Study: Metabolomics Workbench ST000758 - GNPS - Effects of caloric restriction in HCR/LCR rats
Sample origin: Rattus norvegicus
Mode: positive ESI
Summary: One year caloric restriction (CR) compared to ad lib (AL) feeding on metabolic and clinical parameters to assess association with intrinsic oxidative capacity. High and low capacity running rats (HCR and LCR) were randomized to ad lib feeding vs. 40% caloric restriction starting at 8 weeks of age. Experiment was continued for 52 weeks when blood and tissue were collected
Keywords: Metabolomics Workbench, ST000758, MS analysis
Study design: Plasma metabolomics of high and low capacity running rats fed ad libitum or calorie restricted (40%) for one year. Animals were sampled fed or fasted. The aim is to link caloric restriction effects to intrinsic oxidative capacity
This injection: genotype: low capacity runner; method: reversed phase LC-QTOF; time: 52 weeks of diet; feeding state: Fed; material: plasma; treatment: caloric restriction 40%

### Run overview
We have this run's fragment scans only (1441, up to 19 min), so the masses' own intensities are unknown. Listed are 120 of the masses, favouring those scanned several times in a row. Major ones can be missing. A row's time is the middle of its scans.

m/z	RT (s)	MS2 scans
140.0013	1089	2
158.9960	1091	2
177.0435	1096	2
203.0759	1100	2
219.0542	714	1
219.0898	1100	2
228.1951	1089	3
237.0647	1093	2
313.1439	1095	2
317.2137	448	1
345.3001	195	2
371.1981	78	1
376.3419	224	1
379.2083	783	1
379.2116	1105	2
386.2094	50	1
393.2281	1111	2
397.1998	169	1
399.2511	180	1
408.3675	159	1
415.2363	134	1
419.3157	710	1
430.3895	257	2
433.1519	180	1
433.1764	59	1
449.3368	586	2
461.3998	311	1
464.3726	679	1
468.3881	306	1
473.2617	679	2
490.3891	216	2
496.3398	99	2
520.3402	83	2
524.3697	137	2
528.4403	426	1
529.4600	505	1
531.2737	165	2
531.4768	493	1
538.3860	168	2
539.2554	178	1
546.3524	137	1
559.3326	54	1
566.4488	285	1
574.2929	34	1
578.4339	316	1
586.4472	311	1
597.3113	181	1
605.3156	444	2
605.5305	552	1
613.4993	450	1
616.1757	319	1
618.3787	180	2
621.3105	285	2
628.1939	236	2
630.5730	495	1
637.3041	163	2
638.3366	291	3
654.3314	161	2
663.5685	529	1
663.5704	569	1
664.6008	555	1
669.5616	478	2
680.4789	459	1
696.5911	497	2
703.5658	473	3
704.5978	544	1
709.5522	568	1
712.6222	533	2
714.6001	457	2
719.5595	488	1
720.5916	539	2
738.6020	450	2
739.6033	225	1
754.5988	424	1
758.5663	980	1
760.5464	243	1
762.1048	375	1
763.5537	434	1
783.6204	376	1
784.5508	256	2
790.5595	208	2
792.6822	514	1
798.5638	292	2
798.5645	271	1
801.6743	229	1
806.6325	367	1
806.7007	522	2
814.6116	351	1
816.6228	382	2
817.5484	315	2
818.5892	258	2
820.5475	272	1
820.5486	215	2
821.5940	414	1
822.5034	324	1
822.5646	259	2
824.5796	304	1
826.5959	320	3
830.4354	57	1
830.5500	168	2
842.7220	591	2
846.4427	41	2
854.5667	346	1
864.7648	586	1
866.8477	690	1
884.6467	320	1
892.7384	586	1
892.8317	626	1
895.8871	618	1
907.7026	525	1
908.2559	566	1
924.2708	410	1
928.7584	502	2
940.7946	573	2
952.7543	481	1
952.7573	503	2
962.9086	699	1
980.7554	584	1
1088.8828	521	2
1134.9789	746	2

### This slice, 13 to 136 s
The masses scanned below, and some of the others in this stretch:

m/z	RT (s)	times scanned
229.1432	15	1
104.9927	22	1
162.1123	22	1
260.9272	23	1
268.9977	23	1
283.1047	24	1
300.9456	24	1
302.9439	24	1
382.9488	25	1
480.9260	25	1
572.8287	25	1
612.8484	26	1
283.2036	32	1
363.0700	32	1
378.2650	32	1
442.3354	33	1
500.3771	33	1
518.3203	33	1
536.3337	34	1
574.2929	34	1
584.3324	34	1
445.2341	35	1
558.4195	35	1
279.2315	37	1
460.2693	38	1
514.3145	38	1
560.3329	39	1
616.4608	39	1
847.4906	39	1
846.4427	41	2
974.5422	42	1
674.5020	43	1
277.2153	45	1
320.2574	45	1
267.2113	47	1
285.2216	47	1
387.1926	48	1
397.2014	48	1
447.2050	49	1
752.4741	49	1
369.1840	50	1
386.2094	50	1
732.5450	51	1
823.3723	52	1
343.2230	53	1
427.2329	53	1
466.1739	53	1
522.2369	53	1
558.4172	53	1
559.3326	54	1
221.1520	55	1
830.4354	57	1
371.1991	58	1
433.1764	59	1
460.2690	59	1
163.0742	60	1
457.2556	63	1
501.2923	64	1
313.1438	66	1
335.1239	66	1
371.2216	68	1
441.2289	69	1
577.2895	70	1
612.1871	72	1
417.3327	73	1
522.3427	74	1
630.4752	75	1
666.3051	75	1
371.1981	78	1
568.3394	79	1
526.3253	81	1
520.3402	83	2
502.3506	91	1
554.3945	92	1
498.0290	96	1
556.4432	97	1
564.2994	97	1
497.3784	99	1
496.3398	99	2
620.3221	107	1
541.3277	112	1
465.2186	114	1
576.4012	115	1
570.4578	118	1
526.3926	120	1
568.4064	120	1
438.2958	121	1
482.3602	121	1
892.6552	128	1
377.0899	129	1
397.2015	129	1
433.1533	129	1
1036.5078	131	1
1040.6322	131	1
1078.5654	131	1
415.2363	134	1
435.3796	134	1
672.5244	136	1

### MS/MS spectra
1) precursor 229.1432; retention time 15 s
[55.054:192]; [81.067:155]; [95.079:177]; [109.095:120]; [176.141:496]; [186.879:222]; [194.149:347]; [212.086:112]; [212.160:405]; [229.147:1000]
Fragments with one fitting formula: 55.054 C4H7+.

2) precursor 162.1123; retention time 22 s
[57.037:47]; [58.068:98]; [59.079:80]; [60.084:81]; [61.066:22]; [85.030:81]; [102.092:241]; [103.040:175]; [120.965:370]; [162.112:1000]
Composition C7H16NO3+; not identified further.

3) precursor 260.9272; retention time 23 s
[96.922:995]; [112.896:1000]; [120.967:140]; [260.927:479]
Reads as inorganic or metal-containing ion. (p = 0.80)

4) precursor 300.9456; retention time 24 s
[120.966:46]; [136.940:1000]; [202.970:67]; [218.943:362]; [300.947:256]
Reads as inorganic or metal-containing ion. (p = 0.80)

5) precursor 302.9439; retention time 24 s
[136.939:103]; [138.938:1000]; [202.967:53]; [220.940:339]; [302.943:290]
Reads as inorganic or metal-containing ion. (p = 0.80)

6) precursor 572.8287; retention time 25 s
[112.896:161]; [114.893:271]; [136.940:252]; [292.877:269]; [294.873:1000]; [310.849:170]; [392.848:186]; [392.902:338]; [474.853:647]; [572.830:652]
Reads as inorganic or metal-containing ion. (p = 0.80)

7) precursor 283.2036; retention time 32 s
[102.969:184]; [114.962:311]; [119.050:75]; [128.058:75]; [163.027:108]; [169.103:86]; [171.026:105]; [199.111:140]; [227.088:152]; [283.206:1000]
Not annotated.

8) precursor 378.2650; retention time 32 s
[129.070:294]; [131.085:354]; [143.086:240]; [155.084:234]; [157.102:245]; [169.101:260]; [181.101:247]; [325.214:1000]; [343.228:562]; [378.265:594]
Composition C22H36NO4+; not identified further. A better scan would help confirm this.

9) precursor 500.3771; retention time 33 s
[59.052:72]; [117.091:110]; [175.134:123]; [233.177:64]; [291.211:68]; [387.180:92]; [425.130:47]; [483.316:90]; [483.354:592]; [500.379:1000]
Tentatively PPG (8), CC(O)COC(C)COC(C)COC(C)COC(C)COC(C)COC(C)COC(C)CO (C24H50O9, [M+NH4]+). A better scan would help confirm this. (p = 0.59).
Chance of each structure for C24H50O9 [M+NH4]+:
0.59 PPG (8), CC(O)COC(C)COC(C)COC(C)COC(C)COC(C)COC(C)COC(C)CO
0.06 CC(O)COC(C)COC(C)COC(C)COCC(C)OCC(C)OCC(C)OCC(C)O
0.04 OCCCOCCCOCCCOCCCOCCCOCCCOCCCOCCCO
0.31 not listed
Peaks:
117.091 = C6H13O2+
233.177 = C15H23NO+•
483.354 = C24H51O9+ (NH3 lost)
500.379 = C24H54NO9+ precursor

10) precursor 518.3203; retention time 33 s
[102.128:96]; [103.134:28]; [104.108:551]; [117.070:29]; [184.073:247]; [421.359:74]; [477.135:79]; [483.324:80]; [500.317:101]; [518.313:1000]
Fragments with one fitting formula: 117.070 C9H9+, 104.108 C5H14NO+, 102.128 C6H16N+.

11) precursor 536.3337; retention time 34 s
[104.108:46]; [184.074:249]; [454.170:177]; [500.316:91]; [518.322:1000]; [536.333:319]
Best ion formula, uncertain: C26H51NO8P+. Another ion of the same compound would help confirm this.

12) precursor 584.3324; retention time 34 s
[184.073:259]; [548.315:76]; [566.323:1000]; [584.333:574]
A weak lead: LPC 22:6;O, C30H50NO8P, [M+H]+. (p = 0.80).
Peaks:
184.073 = C5H15NO4P+
548.315 = C30H47NO6P+ (2 H2O lost)
566.323 = C30H49NO7P+ (H2O lost)
584.333 = C30H51NO8P+ precursor

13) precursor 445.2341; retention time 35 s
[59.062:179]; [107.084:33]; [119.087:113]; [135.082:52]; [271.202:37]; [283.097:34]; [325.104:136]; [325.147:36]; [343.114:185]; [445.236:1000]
Composition C24H33N2O6+; not identified further. Another ion of the same compound would help confirm this.

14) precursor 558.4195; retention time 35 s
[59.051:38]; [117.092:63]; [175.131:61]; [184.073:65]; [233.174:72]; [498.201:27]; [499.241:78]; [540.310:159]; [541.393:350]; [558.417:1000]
Mass differences fit NH3 to 541.393. Fragments with one fitting formula: 117.092 C6H13O2+.

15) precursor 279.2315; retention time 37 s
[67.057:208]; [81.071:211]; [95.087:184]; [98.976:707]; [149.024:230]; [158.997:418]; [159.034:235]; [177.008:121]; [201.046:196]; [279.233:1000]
Composition C18H31O2+; not identified further. A better scan would help confirm this. Much of the strong signal is not assigned to this ion.

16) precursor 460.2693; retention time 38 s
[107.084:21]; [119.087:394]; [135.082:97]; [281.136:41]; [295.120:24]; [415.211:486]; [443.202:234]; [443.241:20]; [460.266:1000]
Mass differences fit C2H7N to 415.211. Fragments with one fitting formula: 119.087 C9H11+.

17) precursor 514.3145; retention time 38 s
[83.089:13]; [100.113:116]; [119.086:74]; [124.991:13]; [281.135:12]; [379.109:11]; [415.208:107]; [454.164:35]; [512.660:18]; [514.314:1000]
Fragments with one fitting formula: 119.086 C9H11+, 100.113 C6H14N+.

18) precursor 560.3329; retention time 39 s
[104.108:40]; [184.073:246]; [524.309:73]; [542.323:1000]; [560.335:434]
Probably LPC 20:4;O, C28H50NO8P, as [M+H]+. A better scan would help confirm this. (p = 0.72).
Peaks:
104.108 = C5H14NO+
184.073 = C5H15NO4P+
542.323 = C28H49NO7P+ (H2O lost)
560.335 = C28H51NO8P+ precursor

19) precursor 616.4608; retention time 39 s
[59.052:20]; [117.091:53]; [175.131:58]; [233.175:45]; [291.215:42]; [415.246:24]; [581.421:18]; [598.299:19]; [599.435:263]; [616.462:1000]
Tentatively PPG (10), CC(O)COC(C)COC(C)COC(C)COC(C)COC(C)COC(C)COC(C)COC(C)COC(C)CO (C30H62O11, [M+NH4]+). (p = 0.69). Likely class: Organooxygen compounds. A better scan would help confirm this.
Chance of each structure for C30H62O11 [M+NH4]+:
0.69 PPG (10), CC(O)COC(C)COC(C)COC(C)COC(C)COC(C)COC(C)COC(C)COC(C)COC(C)CO
0.06 CC(O)COC(C)COC(C)COC(C)COC(C)COCC(C)OCC(C)OCC(C)OCC(C)OCC(C)O
0.25 not listed
Peaks:
117.091 = C6H13O2+
233.175 = C12H25O4+
599.435 = C30H63O11+ (NH3 lost)
616.462 = C30H66NO11+ precursor

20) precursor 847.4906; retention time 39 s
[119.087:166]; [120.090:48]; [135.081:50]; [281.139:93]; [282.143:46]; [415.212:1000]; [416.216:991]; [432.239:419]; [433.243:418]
Fragments with one fitting formula: 135.081 C9H11O+, 119.087 C9H11+.

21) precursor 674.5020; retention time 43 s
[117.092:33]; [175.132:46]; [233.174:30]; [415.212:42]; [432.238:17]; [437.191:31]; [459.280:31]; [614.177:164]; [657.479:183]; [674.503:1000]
Tentatively PPG (11), CC(O)COC(C)COC(C)COC(C)COC(C)COC(C)COC(C)COC(C)COC(C)COC(C)COC(C)CO (C33H68O12, [M+NH4]+). (p = 0.53). Likely class: Organooxygen compounds.
Chance of each structure for C33H68O12 [M+NH4]+:
0.53 PPG (11), CC(O)COC(C)COC(C)COC(C)COC(C)COC(C)COC(C)COC(C)COC(C)COC(C)COC(C)CO
0.47 not listed
Peaks:
117.092 = C6H13O2+
175.132 = C9H19O3+
459.280 = C20H43O11+
657.479 = C33H69O12+ (NH3 lost)
674.503 = C33H72NO12+ precursor

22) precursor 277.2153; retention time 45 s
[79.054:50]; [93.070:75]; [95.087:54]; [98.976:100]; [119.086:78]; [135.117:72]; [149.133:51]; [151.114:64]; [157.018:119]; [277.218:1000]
Composition C18H29O2+; not identified further.

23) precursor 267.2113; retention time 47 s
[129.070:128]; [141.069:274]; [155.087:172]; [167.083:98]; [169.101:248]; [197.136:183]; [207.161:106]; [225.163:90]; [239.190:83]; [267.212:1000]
Composition C20H27+; not identified further.

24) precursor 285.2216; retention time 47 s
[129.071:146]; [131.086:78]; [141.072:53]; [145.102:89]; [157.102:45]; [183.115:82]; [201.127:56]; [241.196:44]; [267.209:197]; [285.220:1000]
Composition C20H29O+; not identified further. (p = 1.00).
Peaks:
129.071 = C10H9+
131.086 = C10H11+
145.102 = C11H13+
157.102 = C12H13+
201.127 = C14H17O+ (C6H12 lost)
241.196 = C18H25+ (C2H4O lost)
285.220 = C20H29O+ precursor

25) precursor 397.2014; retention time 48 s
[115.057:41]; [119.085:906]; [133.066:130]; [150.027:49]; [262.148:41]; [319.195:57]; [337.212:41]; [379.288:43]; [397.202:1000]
Composition C24H29O5+; not identified further. A better scan would help confirm this. (p = 0.94).
Chance of each structure for C24H30O6 [M+H-H2O]+:
0.17 Dimethyldibenzylidene sorbitol, Cc1ccc(C2OC3COC(c4ccc(C)c(C)c4)OC3C(C(O)CO)O2)cc1C
0.06 Cc1ccc(C)c(C2OC3COC(c4cc(C)ccc4C)OC3C(C(O)CO)O2)c1
0.77 not listed
Peaks:
119.085 = C9H11+
133.066 = C9H9O+
397.202 = C24H29O5+ precursor

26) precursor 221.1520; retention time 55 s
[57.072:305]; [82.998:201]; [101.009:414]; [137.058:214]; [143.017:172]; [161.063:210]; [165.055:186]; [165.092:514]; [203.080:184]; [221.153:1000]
Composition C14H21O2+; not identified further. A better scan would help confirm this. Much of the strong signal is not assigned to this ion.

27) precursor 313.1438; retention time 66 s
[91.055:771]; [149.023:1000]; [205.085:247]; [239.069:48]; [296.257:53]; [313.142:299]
[M+H]+ of C19H20O4; probably Benzyl butyl phthalate, CCCCOC(=O)c1ccccc1C(=O)OCc1ccccc1 or a near isomer. (p = 0.81). Likely class: Benzene and substituted derivatives.
Chance of each structure for C19H20O4 [M+H]+:
0.45 Benzyl butyl phthalate, CCCCOC(=O)c1ccccc1C(=O)OCc1ccccc1
0.55 not listed
Peaks:
91.055 = C7H7+
149.023 = C8H5O3+
313.142 = C19H21O4+ precursor

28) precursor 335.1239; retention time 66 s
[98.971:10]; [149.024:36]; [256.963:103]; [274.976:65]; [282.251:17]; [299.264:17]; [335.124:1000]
Elutes with scan 27, and together they fit one molecule, C19H20O4, as [M+H]+ there and [M+Na]+ here. That would make the ion C19H20NaO4+.

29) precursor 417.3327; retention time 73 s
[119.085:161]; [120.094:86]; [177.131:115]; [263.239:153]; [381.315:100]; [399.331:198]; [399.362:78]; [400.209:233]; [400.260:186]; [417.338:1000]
Unknown.

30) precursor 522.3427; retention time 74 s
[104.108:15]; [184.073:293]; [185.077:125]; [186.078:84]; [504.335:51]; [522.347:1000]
Mass differences fit H2O to 504.335. Fragments with one fitting formula: 104.108 C5H14NO+.

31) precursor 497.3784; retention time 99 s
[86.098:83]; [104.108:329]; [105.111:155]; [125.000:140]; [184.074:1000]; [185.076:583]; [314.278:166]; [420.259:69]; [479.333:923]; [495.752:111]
Best ion formula, uncertain: C25H55NO6P+. What was isolated is the M+1 isotope of that ion.

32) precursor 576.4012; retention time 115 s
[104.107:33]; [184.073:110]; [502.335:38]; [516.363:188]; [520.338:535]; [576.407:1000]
Mass differences fit C4H8 to 520.338. Fragments with one fitting formula: 104.107 C5H14NO+.

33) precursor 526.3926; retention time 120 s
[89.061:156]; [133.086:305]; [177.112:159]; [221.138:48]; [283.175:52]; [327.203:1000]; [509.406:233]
Ranked ion formulas (unconfirmed): C26H56NO9+, score 0.09.

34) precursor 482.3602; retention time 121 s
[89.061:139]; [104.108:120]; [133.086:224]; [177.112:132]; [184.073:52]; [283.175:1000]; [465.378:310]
Best ion formula, uncertain: C24H53NO6P+.

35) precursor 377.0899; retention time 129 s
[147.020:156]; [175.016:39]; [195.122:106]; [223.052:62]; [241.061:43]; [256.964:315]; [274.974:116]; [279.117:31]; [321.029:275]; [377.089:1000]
Probably not a sample metabolite as such: iron adduct ion, FeC17H23NO5+. (p = 0.82)

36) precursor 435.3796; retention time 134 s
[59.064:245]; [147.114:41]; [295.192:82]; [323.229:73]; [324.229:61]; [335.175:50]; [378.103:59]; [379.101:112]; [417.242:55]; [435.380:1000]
Composition C23H51N2O5+; not identified further. Another ion of the same compound would help confirm this.

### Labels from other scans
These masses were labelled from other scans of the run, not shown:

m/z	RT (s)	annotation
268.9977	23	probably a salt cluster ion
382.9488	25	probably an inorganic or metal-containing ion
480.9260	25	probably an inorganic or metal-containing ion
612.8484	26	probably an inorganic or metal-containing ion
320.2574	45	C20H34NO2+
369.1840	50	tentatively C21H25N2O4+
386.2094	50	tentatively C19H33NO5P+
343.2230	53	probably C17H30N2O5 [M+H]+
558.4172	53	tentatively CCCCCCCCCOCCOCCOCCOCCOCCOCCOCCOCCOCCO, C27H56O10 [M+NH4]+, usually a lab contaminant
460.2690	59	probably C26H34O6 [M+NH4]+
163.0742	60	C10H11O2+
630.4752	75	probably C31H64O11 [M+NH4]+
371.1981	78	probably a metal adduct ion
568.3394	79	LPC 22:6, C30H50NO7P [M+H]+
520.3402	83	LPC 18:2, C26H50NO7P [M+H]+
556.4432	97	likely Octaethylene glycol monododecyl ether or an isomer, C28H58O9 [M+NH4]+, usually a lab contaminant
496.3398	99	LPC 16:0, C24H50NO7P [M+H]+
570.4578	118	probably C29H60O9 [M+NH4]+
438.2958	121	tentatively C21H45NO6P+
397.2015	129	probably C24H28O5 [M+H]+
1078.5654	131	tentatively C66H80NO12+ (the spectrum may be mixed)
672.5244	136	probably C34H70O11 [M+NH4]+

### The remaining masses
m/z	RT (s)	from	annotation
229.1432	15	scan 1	unknown
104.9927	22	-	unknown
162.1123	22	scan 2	probably C7H16NO3+
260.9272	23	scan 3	probably an inorganic or metal-containing ion
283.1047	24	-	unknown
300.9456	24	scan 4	probably an inorganic or metal-containing ion
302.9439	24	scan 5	probably an inorganic or metal-containing ion
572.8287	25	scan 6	probably an inorganic or metal-containing ion
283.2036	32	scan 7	unknown
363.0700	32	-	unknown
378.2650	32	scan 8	probably C22H36NO4+
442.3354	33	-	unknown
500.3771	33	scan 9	tentatively PPG (8), C24H50O9 [M+NH4]+, usually a lab contaminant
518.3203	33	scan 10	unknown
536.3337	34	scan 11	tentatively C26H51NO8P+
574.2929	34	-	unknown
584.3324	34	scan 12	tentatively LPC 22:6;O, C30H50NO8P [M+H]+
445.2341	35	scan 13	probably C24H33N2O6+
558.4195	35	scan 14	unknown
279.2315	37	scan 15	probably C18H31O2+ (the spectrum may be mixed)
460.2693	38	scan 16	unknown
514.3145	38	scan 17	unknown
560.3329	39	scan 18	likely LPC 20:4;O, C28H50NO8P [M+H]+
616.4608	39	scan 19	tentatively PPG (10), C30H62O11 [M+NH4]+, usually a lab contaminant
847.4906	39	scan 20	unknown
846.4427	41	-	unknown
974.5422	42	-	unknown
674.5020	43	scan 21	tentatively PPG (11), C33H68O12 [M+NH4]+, usually a lab contaminant
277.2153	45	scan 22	probably C18H29O2+
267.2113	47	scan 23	probably C20H27+
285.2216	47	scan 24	C20H29O+
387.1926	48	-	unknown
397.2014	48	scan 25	probably C24H29O5+
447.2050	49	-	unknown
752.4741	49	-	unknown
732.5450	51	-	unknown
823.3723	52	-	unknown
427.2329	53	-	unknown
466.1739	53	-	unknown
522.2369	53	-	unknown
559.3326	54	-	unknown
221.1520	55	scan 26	probably C14H21O2+ (the spectrum may be mixed)
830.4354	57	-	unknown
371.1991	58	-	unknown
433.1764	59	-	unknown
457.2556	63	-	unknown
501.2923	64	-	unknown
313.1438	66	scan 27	likely Benzyl butyl phthalate or an isomer, C19H20O4 [M+H]+, usually a lab contaminant
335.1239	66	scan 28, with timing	probably [M+Na]+ of the molecule that gives 313.1438 (likely Benzyl butyl phthalate or an isomer), usually a lab contaminant
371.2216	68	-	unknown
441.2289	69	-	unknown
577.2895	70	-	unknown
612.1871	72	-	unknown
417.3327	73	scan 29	unknown
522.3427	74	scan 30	unknown
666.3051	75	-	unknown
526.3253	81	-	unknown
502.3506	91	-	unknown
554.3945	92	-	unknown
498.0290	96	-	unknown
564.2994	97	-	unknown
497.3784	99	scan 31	perhaps an isotope peak of C25H55NO6P+
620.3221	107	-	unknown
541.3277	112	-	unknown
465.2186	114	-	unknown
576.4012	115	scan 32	unknown
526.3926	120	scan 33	unknown
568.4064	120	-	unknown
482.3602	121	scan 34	tentatively C24H53NO6P+
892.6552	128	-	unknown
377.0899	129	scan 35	probably an iron adduct ion
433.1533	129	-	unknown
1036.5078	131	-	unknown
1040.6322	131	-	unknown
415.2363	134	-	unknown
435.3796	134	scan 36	probably C23H51N2O5+

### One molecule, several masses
- At 66 s, 2 masses probably come from one molecule, likely Benzyl butyl phthalate or an isomer (C19H20O4), usually a lab contaminant: 313.1438 [M+H]+ and 335.1239 [M+Na]+.